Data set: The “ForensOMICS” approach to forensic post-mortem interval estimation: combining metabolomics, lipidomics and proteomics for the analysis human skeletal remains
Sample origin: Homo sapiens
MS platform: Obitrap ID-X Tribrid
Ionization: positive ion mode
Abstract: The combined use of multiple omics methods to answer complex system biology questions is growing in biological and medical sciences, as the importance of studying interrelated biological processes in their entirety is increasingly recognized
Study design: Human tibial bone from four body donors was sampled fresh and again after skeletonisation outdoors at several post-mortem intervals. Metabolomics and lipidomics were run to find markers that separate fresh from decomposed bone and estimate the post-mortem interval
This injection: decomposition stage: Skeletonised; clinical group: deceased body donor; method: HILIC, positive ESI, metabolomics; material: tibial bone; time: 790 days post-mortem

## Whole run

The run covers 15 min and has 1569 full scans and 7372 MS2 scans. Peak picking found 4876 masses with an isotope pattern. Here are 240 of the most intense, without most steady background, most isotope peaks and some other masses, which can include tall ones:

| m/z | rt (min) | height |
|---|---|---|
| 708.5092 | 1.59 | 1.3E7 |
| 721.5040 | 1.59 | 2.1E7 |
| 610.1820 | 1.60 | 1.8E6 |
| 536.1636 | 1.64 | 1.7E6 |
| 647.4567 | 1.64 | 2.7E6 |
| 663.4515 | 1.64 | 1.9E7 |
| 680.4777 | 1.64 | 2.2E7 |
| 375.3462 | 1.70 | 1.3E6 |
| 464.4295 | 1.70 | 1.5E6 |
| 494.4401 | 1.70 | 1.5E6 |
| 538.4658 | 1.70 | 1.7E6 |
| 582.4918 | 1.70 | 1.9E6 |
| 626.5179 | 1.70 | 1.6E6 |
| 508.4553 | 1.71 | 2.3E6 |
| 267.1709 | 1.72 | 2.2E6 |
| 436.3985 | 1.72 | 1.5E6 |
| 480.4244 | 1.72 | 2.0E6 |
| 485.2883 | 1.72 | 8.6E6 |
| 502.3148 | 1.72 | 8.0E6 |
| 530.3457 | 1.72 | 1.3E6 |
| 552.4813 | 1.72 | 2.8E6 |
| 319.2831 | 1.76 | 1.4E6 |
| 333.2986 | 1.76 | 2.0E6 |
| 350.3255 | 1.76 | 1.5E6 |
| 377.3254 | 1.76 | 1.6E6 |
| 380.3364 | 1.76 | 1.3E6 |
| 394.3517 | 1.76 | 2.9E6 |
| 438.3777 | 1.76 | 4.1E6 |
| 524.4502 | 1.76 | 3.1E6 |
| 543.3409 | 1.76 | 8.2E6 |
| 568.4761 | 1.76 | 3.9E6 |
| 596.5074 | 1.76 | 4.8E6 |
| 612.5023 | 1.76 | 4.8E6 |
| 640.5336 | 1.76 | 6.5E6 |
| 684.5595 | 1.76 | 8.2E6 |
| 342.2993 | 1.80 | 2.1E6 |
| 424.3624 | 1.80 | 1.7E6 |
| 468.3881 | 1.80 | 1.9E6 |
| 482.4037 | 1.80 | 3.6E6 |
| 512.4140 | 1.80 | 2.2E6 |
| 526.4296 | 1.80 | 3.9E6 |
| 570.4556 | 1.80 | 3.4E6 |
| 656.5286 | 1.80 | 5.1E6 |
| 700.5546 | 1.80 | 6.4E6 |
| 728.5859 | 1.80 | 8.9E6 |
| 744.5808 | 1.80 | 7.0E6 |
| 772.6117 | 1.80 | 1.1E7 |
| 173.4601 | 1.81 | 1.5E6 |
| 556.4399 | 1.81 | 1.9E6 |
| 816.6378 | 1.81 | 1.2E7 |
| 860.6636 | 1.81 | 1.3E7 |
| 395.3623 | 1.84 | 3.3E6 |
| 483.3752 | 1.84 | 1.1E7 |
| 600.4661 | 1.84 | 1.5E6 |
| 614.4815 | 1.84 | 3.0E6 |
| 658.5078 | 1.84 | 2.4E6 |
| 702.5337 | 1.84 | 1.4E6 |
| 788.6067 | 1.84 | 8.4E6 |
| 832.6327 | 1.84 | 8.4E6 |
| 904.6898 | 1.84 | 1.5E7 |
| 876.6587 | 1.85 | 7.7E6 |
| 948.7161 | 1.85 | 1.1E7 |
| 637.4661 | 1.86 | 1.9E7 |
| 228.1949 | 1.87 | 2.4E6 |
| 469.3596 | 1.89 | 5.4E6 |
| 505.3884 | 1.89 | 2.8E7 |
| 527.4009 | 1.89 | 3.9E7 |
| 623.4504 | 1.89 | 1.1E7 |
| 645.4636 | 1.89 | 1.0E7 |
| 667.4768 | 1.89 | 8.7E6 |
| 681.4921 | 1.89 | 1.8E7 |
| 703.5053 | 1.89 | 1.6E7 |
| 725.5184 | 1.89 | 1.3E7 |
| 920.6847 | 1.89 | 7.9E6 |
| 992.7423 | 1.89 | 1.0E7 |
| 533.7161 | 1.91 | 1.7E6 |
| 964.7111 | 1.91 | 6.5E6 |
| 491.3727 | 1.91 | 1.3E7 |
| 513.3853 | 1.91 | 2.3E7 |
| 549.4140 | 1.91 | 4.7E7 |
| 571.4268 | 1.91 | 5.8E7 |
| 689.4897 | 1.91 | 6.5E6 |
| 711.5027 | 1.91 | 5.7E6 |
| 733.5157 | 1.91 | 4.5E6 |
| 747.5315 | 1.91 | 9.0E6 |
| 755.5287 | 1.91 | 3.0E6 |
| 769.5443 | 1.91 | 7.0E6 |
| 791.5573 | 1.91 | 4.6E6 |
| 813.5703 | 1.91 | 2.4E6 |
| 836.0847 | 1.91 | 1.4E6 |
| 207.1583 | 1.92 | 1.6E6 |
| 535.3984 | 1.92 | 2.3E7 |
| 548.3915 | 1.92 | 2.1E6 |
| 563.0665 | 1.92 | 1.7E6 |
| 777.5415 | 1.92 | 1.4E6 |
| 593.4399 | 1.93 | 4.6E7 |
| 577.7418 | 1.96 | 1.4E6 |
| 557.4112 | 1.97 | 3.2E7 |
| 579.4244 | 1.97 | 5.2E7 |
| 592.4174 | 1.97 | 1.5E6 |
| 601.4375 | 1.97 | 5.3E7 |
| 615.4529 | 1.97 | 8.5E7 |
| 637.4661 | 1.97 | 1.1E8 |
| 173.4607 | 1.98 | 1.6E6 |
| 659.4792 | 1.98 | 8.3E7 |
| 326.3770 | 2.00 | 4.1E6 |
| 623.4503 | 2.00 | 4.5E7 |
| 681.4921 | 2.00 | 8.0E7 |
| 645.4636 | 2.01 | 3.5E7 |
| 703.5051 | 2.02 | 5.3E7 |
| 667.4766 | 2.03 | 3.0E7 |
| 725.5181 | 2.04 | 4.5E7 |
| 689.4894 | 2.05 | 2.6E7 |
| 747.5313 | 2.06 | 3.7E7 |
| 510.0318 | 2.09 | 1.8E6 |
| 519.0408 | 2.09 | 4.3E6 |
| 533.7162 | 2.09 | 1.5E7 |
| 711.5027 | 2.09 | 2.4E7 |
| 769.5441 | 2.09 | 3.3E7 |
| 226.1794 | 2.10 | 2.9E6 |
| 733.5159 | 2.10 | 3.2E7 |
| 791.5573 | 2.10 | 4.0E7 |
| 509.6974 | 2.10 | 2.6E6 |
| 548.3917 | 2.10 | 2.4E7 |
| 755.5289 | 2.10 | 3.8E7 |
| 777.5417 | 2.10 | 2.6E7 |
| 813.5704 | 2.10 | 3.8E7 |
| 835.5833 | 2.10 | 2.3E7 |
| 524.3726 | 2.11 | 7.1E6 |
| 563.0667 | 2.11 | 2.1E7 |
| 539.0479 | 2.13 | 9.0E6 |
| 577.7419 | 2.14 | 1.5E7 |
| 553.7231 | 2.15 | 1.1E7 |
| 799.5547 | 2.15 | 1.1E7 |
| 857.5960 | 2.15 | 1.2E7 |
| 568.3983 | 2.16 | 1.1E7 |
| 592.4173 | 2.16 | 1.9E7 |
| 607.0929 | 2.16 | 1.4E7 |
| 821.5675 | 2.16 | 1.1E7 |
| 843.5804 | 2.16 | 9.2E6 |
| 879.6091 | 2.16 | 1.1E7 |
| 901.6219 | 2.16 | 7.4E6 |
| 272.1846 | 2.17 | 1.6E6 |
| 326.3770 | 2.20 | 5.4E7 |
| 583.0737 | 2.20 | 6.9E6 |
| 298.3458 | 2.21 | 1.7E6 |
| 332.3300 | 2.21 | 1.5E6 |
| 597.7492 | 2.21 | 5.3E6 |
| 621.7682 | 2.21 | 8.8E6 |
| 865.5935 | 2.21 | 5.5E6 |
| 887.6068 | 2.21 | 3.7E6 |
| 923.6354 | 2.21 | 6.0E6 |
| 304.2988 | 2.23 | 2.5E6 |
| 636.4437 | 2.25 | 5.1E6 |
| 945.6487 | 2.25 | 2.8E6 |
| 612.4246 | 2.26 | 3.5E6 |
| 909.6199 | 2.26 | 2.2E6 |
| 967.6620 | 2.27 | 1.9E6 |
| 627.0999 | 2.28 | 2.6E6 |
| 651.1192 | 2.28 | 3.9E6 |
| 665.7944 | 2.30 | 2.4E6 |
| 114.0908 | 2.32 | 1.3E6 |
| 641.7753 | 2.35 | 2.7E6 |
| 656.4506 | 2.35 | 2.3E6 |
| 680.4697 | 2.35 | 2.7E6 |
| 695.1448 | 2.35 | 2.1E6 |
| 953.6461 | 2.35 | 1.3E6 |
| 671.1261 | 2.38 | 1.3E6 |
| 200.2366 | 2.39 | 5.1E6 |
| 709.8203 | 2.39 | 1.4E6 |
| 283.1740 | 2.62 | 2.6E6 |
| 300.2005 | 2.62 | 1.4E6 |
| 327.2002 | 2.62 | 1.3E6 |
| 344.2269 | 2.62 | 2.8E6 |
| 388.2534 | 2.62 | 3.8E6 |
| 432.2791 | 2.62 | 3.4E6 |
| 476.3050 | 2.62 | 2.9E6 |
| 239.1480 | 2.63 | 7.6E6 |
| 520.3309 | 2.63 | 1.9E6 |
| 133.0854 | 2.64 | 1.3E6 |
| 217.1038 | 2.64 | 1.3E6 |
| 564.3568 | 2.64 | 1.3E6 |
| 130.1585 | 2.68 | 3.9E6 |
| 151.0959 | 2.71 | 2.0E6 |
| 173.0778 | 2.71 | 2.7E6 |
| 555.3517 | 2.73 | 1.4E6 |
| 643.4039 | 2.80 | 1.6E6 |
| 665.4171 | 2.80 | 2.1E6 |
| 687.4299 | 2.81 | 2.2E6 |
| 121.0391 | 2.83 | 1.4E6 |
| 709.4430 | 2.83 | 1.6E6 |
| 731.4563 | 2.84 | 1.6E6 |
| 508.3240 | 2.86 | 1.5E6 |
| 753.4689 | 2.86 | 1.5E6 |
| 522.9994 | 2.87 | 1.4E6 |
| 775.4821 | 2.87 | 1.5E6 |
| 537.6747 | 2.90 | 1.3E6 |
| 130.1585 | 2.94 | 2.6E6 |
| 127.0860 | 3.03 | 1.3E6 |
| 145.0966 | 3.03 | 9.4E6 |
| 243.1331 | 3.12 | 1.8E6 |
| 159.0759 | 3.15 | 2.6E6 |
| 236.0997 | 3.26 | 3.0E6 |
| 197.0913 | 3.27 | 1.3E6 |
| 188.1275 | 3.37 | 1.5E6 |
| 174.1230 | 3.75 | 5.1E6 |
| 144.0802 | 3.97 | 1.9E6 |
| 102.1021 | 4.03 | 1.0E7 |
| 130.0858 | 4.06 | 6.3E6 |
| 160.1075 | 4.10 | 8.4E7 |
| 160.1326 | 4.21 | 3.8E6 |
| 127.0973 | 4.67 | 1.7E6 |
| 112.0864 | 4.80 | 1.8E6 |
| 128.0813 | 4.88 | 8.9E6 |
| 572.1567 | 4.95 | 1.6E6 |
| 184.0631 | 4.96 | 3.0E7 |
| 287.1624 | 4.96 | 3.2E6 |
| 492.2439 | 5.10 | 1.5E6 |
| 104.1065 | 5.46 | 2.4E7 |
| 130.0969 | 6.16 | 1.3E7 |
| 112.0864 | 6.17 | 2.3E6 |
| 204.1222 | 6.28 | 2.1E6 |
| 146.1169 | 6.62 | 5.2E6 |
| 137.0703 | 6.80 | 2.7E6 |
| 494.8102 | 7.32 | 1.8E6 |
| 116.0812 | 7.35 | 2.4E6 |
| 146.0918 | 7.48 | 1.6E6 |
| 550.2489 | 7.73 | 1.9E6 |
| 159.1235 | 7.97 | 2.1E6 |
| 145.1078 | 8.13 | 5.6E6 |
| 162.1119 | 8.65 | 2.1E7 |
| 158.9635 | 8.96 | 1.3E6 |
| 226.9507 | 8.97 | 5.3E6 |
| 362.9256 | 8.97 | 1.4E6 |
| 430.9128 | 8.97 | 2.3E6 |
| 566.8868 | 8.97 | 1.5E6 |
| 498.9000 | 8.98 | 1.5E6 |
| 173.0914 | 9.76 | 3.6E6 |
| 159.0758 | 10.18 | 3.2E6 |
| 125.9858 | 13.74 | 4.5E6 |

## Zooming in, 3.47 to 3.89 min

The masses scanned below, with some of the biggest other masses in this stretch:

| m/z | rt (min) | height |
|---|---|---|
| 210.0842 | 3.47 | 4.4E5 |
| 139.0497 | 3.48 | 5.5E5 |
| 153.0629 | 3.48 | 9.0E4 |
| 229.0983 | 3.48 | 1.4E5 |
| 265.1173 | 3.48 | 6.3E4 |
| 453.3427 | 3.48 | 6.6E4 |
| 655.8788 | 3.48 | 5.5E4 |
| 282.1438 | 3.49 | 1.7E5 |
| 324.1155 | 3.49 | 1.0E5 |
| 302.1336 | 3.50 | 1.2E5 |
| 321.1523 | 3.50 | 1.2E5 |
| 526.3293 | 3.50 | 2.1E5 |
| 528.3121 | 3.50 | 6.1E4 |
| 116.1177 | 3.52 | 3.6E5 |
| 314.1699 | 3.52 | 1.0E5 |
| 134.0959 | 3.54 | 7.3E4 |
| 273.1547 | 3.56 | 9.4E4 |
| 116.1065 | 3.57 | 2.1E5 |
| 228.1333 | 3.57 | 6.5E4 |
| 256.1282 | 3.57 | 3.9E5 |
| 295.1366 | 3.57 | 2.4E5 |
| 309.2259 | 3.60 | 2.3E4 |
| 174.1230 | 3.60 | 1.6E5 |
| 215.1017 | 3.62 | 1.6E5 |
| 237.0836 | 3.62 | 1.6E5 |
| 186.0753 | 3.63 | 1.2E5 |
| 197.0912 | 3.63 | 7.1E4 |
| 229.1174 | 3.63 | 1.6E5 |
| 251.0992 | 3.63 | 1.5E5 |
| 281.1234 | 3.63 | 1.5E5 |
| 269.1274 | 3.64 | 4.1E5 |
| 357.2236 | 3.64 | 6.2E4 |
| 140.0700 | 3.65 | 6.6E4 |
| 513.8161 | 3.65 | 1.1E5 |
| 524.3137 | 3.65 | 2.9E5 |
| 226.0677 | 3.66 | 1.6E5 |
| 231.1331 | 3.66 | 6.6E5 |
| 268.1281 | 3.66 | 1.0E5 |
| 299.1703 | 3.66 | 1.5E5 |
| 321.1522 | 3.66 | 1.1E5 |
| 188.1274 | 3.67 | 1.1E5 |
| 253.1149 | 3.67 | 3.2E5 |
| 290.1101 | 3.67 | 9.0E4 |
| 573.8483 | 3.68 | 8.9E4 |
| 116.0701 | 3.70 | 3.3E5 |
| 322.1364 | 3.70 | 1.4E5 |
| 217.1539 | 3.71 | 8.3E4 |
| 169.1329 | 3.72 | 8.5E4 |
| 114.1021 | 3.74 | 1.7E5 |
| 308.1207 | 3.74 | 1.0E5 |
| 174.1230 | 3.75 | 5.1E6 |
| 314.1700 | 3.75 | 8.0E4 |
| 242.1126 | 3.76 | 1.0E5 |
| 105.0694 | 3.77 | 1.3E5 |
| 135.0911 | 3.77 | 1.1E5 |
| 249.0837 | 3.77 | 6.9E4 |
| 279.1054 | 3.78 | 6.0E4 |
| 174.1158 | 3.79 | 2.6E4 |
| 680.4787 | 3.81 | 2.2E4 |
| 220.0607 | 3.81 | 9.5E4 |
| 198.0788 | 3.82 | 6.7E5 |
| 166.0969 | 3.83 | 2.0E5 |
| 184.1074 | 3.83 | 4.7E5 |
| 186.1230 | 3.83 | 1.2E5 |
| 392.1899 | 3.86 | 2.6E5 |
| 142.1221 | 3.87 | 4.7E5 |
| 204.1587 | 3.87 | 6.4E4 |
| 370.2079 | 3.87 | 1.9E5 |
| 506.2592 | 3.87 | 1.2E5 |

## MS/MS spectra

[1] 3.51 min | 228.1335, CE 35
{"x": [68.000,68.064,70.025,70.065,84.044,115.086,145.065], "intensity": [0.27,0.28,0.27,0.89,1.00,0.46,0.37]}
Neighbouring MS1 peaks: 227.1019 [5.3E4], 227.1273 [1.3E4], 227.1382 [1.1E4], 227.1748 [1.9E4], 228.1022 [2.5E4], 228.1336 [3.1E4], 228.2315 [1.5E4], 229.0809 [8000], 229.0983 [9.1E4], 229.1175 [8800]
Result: Tentative composition C10H18N3O3+. The spectrum may be mixed.
Assigned peaks:
  68.000: C2N2O+•
  70.065: C4H8N+
  84.044: C4H6NO+
  115.086: C5H11N2O+

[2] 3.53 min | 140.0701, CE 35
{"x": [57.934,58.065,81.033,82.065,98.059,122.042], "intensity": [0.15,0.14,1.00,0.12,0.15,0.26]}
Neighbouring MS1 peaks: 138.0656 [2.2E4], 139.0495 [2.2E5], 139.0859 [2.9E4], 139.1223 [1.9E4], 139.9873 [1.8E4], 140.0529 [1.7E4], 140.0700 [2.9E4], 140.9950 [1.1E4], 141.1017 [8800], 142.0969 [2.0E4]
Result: Ion C7H10NO2+, likely [M+H]+ of C7H9NO2; structure open. The spectrum may be mixed.
Assigned peaks:
  58.065: C3H8N+ (C4H2O2 lost)
  81.033: C5H5O+ (C2H5NO lost)
  82.065: C5H8N+ (C2H2O2 lost)
  98.059: C5H8NO+ (C2H2O lost)
Candidates for C7H9NO2 [M+H]+, with the chance of each:
  0.43 N-(furan-2-ylmethyl)acetamide, CC(=O)NCc1ccco1
  0.57 none of these

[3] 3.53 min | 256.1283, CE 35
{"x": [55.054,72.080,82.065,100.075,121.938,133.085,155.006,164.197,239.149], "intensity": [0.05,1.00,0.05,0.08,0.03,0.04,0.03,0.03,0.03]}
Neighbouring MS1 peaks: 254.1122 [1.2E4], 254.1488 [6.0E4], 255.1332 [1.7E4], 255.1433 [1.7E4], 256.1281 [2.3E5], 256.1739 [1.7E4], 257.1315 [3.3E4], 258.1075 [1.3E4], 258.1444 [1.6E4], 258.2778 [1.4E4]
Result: Composition C11H18N3O4+; not identified further. Class: Carboxylic acids and derivatives.
Assigned peaks:
  55.054: C4H7+
  72.080: C4H10N+
  82.065: C5H8N+
  100.075: C5H10NO+
  133.085: C6H13O3+

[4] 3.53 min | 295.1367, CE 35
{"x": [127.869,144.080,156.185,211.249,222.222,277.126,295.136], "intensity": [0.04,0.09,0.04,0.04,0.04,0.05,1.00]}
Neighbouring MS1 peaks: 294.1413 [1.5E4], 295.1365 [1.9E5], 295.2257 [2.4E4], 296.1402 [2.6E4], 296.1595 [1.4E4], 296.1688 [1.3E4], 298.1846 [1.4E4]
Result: Composition C11H20N4NaO4+; not identified further. This ion alone may not settle the call.

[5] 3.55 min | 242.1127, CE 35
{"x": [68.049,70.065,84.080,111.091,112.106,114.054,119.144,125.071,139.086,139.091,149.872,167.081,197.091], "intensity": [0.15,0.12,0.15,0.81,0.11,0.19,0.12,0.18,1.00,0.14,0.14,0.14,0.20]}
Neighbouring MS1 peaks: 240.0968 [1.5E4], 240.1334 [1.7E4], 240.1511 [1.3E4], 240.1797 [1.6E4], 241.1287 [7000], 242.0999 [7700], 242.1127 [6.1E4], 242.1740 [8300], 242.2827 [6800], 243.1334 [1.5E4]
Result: Ion C10H16N3O4+, likely [M+H]+ of C10H15N3O4; structure open.
Assigned peaks:
  68.049: C4H6N+
  70.065: C4H8N+
  84.080: C5H10N+
  111.091: C6H11N2+
  114.054: C5H8NO2+
  125.071: C6H9N2O+
  139.086: C7H11N2O+
  167.081: C8H11N2O2+ (C2H5NO2 lost)
  197.091: C9H13N2O3+ (CH3NO lost)

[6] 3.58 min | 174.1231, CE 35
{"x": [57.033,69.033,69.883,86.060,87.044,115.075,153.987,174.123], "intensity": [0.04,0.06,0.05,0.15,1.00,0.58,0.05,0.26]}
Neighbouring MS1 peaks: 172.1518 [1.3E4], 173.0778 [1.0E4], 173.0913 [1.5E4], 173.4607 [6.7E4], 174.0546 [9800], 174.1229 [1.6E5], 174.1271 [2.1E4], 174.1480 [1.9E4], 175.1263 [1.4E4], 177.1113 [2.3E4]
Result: Ion C7H16N3O2+, likely [M+H]+ of C7H15N3O2; structure open.
Assigned peaks:
  57.033: C3H5O+
  69.033: C4H5O+
  86.060: C4H8NO+ (C3H8N2O lost)
  87.044: C4H7O2+ (C3H9N3 lost)
  115.075: C6H11O2+ (CH5N3 lost)
  174.123: precursor
Candidates for C7H15N3O2 [M+H]+, with the chance of each:
  0.17 ethyl 4-(diaminomethylideneamino)butanoate, CCOC(=O)CCCNC(=N)N (in silico)
  0.83 none of these

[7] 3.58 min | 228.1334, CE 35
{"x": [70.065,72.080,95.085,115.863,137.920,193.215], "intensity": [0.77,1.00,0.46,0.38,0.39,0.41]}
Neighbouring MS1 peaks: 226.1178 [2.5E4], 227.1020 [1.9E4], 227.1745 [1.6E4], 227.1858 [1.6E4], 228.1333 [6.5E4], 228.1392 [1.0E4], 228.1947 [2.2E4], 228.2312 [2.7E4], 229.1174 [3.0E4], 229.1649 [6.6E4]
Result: Tentative composition C10H18N3O3+. A better scan would help confirm this.
Assigned peaks:
  70.065: C4H8N+
  72.080: C4H10N+
  95.085: C7H11+

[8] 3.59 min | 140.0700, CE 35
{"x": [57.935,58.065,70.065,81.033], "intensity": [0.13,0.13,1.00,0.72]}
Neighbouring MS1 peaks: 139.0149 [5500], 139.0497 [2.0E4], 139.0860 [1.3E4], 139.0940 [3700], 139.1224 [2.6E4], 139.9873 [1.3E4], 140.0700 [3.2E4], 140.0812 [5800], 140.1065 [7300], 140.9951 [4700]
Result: Ion C7H10NO2+, likely [M+H]+ of C7H9NO2; structure open.
Assigned peaks:
  58.065: C3H8N+ (C4H2O2 lost)
  70.065: C4H8N+ (C3H2O2 lost)
  81.033: C5H5O+ (C2H5NO lost)
Candidates, with the chance of each:
  0.21 5-(methylamino)cyclohex-2-ene-1,4-dione, CNC1CC(=O)C=CC1=O as [M+H]+
  0.06 N-acetylproline, CC(=O)N1CCCC1C(=O)O as [M+H-H2O]+
  0.73 none of these

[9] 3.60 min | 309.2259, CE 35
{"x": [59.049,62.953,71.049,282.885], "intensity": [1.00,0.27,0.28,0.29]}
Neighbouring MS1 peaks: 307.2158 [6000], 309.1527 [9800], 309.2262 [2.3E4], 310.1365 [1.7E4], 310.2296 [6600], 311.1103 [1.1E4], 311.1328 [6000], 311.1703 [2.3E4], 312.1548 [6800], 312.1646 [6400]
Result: Composition C15H33O6+; not identified further.
Assigned peaks:
  59.049: C3H7O+
  71.049: C4H7O+
Candidates for C15H32O6 [M+H]+, with the chance of each:
  0.49 PPG (5), CC(O)COC(C)COC(C)COC(C)COC(C)CO
  0.17 1,2,3-Tris((1-ethoxy)ethoxy)propane, CCOC(C)OCC(COC(C)OCC)OC(C)OCC
  0.04 CC(O)COCC(C)OC(C)COCC(C)OC(C)CO
  0.03 CC(O)COC(C)COCC(C)OCC(C)OCC(C)O
  0.27 none of these

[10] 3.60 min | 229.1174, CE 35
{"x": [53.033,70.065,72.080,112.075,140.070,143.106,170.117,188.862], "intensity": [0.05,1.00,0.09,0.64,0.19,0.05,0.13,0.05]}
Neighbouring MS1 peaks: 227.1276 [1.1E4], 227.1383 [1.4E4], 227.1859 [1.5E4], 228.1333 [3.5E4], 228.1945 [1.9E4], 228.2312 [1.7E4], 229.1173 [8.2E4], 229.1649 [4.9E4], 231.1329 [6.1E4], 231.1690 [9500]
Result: Ion C10H17N2O4+, likely [M+H]+ of C10H16N2O4; structure open. Class: Carboxylic acids and derivatives.
Assigned peaks:
  70.065: C4H8N+
  72.080: C4H10N+
  112.075: C6H10NO+
  140.070: C7H10NO2+ (C3H7NO2 lost)
  143.106: C8H15O2+ (C2H2N2O2 lost)
  170.117: C9H16NO2+ (CHNO2 lost)
Candidates for C10H16N2O4 [M+H]+, with the chance of each:
  0.11 CC(=O)N1CCCC1C(=O)NC(C)C(=O)O (in silico)
  0.89 none of these

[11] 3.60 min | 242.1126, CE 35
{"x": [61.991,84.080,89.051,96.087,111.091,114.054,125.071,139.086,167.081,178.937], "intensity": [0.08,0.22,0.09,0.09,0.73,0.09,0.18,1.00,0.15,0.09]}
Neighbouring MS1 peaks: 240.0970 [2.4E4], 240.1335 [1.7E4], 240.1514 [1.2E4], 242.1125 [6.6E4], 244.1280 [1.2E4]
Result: Ion C10H16N3O4+, likely [M+H]+ of C10H15N3O4; structure open. Class: Carboxylic acids and derivatives.
Assigned peaks:
  84.080: C5H10N+
  111.091: C6H11N2+
  114.054: C5H8NO2+
  125.071: C6H9N2O+
  139.086: C7H11N2O+
  167.081: C8H11N2O2+ (C2H5NO2 lost)

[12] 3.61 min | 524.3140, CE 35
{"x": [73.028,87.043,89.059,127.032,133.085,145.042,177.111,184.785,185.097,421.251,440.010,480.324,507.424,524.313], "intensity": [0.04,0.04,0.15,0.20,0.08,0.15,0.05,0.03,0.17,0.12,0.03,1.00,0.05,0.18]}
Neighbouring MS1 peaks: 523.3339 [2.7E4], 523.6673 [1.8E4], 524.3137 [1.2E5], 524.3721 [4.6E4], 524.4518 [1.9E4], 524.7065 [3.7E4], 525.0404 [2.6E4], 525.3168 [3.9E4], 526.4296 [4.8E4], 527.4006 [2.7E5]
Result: Mass differences fit CO2 to 480.324. No confident formula. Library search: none. The spectrum may be mixed.

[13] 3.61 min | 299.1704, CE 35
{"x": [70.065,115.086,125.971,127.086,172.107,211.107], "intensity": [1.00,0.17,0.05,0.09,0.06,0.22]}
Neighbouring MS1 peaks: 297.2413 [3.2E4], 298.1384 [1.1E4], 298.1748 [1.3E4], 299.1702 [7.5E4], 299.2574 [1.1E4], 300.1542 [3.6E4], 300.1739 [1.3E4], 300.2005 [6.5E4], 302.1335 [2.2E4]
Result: Ion C13H23N4O4+, likely [M+H]+ of C13H22N4O4; structure open.
Assigned peaks:
  70.065: C4H8N+
  115.086: C5H11N2O+
  127.086: C6H11N2O+
  172.107: C7H14N3O2+
  211.107: C10H15N2O3+ (C3H8N2O lost)

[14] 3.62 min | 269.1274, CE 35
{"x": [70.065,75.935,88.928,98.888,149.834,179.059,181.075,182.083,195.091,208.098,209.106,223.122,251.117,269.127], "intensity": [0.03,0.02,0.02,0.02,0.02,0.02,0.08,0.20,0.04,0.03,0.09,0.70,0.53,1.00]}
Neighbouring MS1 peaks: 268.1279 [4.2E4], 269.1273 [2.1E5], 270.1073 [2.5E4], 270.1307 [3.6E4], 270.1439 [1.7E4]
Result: Ion C16H17N2O2+, likely [M+H]+ of C16H16N2O2; structure open.
Assigned peaks:
  181.075: C12H9N2+ (C4H8O2 lost)
  182.083: C12H10N2+•
  195.091: C13H11N2+ (C3H6O2 lost)
  209.106: C14H13N2+ (C2H4O2 lost)
  223.122: C15H15N2+ (CH2O2 lost)
  251.117: C16H15N2O+ (H2O lost)
  269.127: precursor
Candidates for C16H16N2O2 [M+H]+, with the chance of each:
  0.12 O=C(O)CCCCc1nccc2c1[nH]c1ccccc12 (in silico)
  0.06 CC(CC(=O)O)Cc1nccc2c1[nH]c1ccccc12 (in silico)
  0.82 none of these

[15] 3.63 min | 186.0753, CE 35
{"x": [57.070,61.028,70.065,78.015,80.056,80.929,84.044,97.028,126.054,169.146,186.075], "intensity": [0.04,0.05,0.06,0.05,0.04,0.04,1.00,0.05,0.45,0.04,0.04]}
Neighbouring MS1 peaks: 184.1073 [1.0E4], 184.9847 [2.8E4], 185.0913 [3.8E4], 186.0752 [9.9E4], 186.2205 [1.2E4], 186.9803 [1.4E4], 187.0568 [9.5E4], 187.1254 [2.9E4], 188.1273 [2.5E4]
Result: Composition C8H12NO4+; not identified further.
Assigned peaks:
  61.028: C2H5O2+
  70.065: C4H8N+
  84.044: C4H6NO+
  97.028: C5H5O2+ (C3H7NO2 lost)
  126.054: C6H8NO2+ (C2H4O2 lost)
  186.075: precursor

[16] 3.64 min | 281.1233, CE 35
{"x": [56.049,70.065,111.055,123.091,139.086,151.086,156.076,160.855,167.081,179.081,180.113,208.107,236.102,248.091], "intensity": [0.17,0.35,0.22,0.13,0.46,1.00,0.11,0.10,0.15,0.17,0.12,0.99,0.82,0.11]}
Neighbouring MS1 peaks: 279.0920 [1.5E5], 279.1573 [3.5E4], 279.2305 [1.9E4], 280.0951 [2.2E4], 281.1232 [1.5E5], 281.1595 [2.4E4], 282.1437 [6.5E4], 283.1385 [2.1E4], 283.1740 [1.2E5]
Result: Ion C12H17N4O4+, likely [M+H]+ of C12H16N4O4; structure open. Class: Carboxylic acids and derivatives.
Assigned peaks:
  56.049: C3H6N+
  70.065: C4H8N+
  111.055: C5H7N2O+
  123.091: C7H11N2+
  139.086: C7H11N2O+
  151.086: C8H11N2O+
  156.076: C6H10N3O2+
  167.081: C8H11N2O2+
  179.081: C9H11N2O2+
  180.113: C9H14N3O+
  208.107: C10H14N3O2+ (C2H3NO2 lost)
  236.102: C11H14N3O3+ (CH3NO lost)
Candidates for C12H16N4O4 [M+H]+, with the chance of each:
  0.13 O=C1CN(C2CCC2N2CC(=O)NC(=O)C2)CC(=O)N1
  0.87 none of these

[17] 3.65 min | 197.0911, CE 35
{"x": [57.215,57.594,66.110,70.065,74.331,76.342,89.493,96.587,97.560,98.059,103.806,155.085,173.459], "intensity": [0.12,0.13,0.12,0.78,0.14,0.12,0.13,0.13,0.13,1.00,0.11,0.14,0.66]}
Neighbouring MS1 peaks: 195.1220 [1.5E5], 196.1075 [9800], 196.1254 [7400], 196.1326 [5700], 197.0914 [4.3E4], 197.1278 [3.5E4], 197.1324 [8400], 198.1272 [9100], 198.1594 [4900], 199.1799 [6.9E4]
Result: Ion C9H13N2O3+, likely [M+H]+ of C9H12N2O3; structure open. Some main peaks are unassigned, so the spectrum may be mixed. The spectrum may be mixed.

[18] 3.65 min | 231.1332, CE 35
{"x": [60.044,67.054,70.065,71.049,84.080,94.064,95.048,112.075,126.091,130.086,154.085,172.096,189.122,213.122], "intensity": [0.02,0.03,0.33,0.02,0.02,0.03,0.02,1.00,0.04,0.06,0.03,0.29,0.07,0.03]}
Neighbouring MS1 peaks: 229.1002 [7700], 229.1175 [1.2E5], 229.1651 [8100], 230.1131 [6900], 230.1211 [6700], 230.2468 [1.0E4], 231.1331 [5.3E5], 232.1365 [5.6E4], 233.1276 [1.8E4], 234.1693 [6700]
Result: Ion C10H19N2O4+, likely [M+H]+ of C10H18N2O4; structure open. Class: Carboxylic acids and derivatives.
Assigned peaks:
  70.065: C4H8N+
  112.075: C6H10NO+
  130.086: C6H12NO2+
  172.096: C8H14NO3+ (C2H5NO lost)
  189.122: C8H17N2O3+ (C2H2O lost)

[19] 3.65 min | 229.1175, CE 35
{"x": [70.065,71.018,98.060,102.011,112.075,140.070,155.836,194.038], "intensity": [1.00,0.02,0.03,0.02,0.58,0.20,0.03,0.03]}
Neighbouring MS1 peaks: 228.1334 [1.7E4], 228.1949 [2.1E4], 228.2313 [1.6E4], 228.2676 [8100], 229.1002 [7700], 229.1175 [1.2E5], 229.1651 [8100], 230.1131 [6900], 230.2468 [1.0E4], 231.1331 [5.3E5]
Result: Ion C10H17N2O4+, likely [M+H]+ of C10H16N2O4; structure open. Class: Carboxylic acids and derivatives.
Assigned peaks:
  70.065: C4H8N+
  112.075: C6H10NO+
  140.070: C7H10NO2+ (C3H7NO2 lost)
Candidates for C10H16N2O4 [M+H]+, with the chance of each:
  0.11 CC(=O)N1CCCC1C(=O)NC(C)C(=O)O (in silico)
  0.89 none of these

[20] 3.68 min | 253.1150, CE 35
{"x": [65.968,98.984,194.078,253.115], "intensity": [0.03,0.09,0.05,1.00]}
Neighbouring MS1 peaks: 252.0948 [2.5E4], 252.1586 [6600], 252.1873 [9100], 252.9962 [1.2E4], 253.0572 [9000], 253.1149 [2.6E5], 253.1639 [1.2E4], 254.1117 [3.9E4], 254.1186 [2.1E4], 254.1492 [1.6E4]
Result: Appears at about the same time as scan 18, and together they fit one molecule, C10H18N2O4, as [M+H]+ there and [M+Na]+ here. The ion is then C10H18N2NaO4+.
Assigned peaks:
  194.078: C8H13NNaO3+ (C2H5NO lost)
  253.115: precursor

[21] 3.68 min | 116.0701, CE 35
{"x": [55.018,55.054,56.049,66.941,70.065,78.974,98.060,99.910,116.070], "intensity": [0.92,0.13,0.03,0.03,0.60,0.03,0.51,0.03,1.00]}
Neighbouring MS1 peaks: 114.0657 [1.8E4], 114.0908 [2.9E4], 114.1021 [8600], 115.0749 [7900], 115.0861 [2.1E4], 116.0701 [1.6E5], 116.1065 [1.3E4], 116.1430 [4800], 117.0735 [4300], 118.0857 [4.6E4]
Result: Composition C5H10NO2+; not identified further.
Assigned peaks:
  55.018: C3H3O+ (C2H7NO lost)
  55.054: C4H7+ (CH3NO2 lost)
  70.065: C4H8N+ (CH2O2 lost)
  98.060: C5H8NO+ (H2O lost)
  116.070: precursor

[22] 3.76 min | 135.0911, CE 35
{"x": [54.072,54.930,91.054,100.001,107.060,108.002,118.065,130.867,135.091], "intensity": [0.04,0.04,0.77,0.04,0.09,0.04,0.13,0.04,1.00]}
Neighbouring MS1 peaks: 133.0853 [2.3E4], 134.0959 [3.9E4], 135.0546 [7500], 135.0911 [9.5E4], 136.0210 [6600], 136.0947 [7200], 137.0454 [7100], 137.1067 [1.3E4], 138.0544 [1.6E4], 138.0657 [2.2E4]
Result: Ion C8H11N2+, likely [M+H]+ of C8H10N2; structure open. Class: Benzene and substituted derivatives.
Assigned peaks:
  91.054: C7H7+ (CH4N2 lost)
  107.060: C6H7N2+ (C2H4 lost)
  118.065: C8H8N+ (NH3 lost)
  135.091: precursor
Candidates for C8H10N2 [M+H]+, with the chance of each:
  0.46 Benzeneethanimidamide, N=C(N)Cc1ccccc1
  0.54 none of these

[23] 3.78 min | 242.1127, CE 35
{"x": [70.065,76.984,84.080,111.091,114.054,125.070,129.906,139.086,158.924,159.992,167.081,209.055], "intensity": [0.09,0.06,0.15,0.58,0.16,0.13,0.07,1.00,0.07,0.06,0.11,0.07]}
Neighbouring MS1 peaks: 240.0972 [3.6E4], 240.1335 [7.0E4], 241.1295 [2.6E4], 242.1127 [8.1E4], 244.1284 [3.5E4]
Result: Ion C10H16N3O4+, likely [M+H]+ of C10H15N3O4; structure open. Class: Carboxylic acids and derivatives.
Assigned peaks:
  70.065: C4H8N+
  84.080: C5H10N+
  111.091: C6H11N2+
  114.054: C5H8NO2+
  125.070: C6H9N2O+
  139.086: C7H11N2O+
  167.081: C8H11N2O2+ (C2H5NO2 lost)

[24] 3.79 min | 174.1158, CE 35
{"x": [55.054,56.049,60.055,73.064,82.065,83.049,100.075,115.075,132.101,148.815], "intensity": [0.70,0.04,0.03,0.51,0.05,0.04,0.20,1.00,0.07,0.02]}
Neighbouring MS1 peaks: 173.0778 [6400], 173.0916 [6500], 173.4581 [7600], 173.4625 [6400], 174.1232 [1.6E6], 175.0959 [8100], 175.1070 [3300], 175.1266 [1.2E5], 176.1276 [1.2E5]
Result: No confident formula. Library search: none. The spectrum may be mixed.

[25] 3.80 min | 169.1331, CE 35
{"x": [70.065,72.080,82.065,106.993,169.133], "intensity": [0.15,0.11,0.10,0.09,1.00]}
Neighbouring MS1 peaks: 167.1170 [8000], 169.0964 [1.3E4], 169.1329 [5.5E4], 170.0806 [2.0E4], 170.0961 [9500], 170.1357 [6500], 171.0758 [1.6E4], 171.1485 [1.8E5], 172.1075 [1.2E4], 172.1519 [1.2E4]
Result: Ion C9H17N2O+, likely [M+H]+ of C9H16N2O; structure open. Class: Carboxylic acids and derivatives.
Assigned peaks:
  70.065: C4H8N+ (C5H9NO lost)
  72.080: C4H10N+ (C5H7NO lost)
  82.065: C5H8N+ (C4H9NO lost)
  169.133: precursor

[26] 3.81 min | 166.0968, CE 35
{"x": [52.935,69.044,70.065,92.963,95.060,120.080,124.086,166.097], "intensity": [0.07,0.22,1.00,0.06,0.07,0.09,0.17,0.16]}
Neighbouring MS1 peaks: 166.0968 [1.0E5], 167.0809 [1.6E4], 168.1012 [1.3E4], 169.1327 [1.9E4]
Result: Composition C8H12N3O+; not identified further.
Assigned peaks:
  69.044: C3H5N2+ (C5H7NO lost)
  70.065: C4H8N+ (C4H4N2O lost)
  95.060: C5H7N2+ (C3H5NO lost)
  124.086: C6H10N3+ (C2H2O lost)
  166.097: precursor

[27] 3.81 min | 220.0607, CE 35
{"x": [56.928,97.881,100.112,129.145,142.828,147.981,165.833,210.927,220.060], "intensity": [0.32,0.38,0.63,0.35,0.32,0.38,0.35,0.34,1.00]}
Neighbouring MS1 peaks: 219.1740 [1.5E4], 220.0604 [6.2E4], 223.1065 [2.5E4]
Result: Tentative composition C6H15NNaO4S+. This ion alone may not settle the call.

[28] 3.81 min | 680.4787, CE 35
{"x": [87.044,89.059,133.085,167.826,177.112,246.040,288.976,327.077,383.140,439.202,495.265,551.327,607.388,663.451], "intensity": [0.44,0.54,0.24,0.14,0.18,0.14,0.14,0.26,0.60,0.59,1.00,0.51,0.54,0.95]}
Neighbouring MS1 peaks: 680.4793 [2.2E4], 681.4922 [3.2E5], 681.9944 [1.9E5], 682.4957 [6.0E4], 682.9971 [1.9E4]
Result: Ion C42H67NO4P+, likely [M+NH4]+ of C42H63O4P; structure open.

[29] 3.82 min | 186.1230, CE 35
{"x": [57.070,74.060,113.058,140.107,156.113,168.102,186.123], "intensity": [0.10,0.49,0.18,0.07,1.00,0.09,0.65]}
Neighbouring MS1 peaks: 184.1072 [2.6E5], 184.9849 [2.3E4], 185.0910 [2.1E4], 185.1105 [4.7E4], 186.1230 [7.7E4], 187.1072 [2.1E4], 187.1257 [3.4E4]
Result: Mass differences fit CH2O to 156.113. No confident formula. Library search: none.

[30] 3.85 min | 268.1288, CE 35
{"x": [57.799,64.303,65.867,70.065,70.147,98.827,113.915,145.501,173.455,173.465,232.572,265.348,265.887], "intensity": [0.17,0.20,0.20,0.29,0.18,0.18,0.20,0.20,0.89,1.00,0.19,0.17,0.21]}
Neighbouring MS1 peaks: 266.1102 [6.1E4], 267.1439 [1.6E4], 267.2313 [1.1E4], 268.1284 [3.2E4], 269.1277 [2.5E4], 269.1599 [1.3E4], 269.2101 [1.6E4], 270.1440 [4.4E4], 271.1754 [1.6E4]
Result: Composition C12H18N3O4+; not identified further. A better scan would help confirm this. Some main peaks are unassigned, so the spectrum may be mixed.

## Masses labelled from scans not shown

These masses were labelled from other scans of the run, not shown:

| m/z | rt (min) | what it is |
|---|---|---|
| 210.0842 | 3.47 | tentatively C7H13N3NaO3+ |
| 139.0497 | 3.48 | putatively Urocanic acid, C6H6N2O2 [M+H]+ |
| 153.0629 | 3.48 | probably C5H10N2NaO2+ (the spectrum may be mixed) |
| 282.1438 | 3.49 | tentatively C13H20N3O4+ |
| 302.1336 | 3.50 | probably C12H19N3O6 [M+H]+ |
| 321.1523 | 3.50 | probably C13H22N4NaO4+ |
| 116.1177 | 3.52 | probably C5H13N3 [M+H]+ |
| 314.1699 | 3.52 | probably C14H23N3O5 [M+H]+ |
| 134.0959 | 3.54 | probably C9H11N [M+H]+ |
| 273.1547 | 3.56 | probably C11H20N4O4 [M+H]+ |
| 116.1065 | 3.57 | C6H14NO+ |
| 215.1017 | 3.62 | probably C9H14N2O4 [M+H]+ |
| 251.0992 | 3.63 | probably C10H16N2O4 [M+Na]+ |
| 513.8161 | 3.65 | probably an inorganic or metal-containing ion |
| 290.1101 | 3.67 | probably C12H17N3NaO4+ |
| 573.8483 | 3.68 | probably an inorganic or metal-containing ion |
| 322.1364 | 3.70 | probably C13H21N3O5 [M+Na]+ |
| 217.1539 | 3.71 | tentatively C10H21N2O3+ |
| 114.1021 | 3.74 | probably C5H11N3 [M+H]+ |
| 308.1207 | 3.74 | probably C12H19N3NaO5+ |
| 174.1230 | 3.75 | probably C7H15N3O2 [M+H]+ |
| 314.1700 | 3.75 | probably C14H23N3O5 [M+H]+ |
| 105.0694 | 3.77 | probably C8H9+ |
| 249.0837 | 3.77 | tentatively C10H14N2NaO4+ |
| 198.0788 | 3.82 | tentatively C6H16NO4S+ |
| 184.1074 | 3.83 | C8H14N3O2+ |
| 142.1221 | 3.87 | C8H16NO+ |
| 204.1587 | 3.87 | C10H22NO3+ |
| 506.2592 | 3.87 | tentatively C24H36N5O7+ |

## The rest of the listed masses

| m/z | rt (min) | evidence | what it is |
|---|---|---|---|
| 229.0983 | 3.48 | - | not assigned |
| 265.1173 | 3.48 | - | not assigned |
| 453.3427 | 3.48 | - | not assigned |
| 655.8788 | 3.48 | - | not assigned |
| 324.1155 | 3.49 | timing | probably [M+Na]+ of the molecule that gives 302.1336 (C12H19N3O6) |
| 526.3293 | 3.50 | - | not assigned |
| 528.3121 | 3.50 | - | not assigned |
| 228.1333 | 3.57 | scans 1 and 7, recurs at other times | tentatively C10H18N3O3+ (the spectrum may be mixed) (perhaps background, or a peak's tail) |
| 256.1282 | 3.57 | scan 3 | C11H18N3O4+ |
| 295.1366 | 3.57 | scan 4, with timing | probably [M+Na]+ of the molecule that gives 273.1547 (C11H20N4O4) |
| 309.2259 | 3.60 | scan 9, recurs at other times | C15H33O6+ (perhaps background, or a peak's tail) |
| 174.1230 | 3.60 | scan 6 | probably C7H15N3O2 [M+H]+ |
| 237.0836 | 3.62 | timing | probably [M+Na]+ of the molecule that gives 215.1017 (C9H14N2O4) |
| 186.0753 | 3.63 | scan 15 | C8H12NO4+ |
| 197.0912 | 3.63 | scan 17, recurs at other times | probably C9H12N2O3 [M+H]+ (the spectrum may be mixed) (perhaps background, or a peak's tail) |
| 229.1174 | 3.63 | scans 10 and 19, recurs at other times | probably C10H16N2O4 [M+H]+ (perhaps background, or a peak's tail) |
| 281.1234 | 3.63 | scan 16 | probably C12H16N4O4 [M+H]+ |
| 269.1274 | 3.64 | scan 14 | probably C16H16N2O2 [M+H]+ |
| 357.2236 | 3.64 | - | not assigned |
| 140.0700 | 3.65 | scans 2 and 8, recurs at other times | probably C7H9NO2 [M+H]+ (the spectrum may be mixed) (perhaps background, or a peak's tail) |
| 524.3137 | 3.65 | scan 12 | not assigned |
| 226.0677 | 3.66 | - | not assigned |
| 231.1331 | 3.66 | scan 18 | probably C10H18N2O4 [M+H]+ |
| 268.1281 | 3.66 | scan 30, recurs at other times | probably C12H18N3O4+ (the spectrum may be mixed) (perhaps background, or a peak's tail) |
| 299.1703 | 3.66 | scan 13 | probably C13H22N4O4 [M+H]+ |
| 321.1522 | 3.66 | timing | probably [M+Na]+ of the molecule that gives 299.1703 (C13H22N4O4) |
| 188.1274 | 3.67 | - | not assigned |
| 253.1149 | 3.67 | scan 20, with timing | probably [M+Na]+ of the molecule that gives 231.1331 (C10H18N2O4) |
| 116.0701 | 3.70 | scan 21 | C5H10NO2+ |
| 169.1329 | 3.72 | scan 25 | probably C9H16N2O [M+H]+ |
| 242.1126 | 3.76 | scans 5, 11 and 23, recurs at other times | probably C10H15N3O4 [M+H]+ (perhaps background, or a peak's tail) |
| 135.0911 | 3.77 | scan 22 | probably C8H10N2 [M+H]+ |
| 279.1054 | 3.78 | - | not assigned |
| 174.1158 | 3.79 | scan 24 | not assigned |
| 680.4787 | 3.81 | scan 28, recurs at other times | probably C42H63O4P [M+NH4]+ (perhaps background, or a peak's tail) |
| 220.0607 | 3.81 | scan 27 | tentatively C6H15NNaO4S+ |
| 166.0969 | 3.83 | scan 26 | C8H12N3O+ |
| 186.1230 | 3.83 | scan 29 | not assigned |
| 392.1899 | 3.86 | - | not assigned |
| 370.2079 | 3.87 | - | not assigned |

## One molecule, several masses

- At 3.50 min, 2 masses probably come from one molecule, C12H19N3O6: 302.1336 [M+H]+ and 324.1155 [M+Na]+.
- At 3.56 min, 2 masses probably come from one molecule, C11H20N4O4: 273.1547 [M+H]+ and 295.1366 [M+Na]+.
- At 3.62 min, 2 masses probably come from one molecule, C9H14N2O4: 215.1017 [M+H]+ and 237.0836 [M+Na]+.
- At 3.66 min, 2 masses probably come from one molecule, C10H18N2O4: 231.1331 [M+H]+ and 253.1149 [M+Na]+.
- At 3.66 min, 2 masses probably come from one molecule, C13H22N4O4: 299.1703 [M+H]+ and 321.1522 [M+Na]+.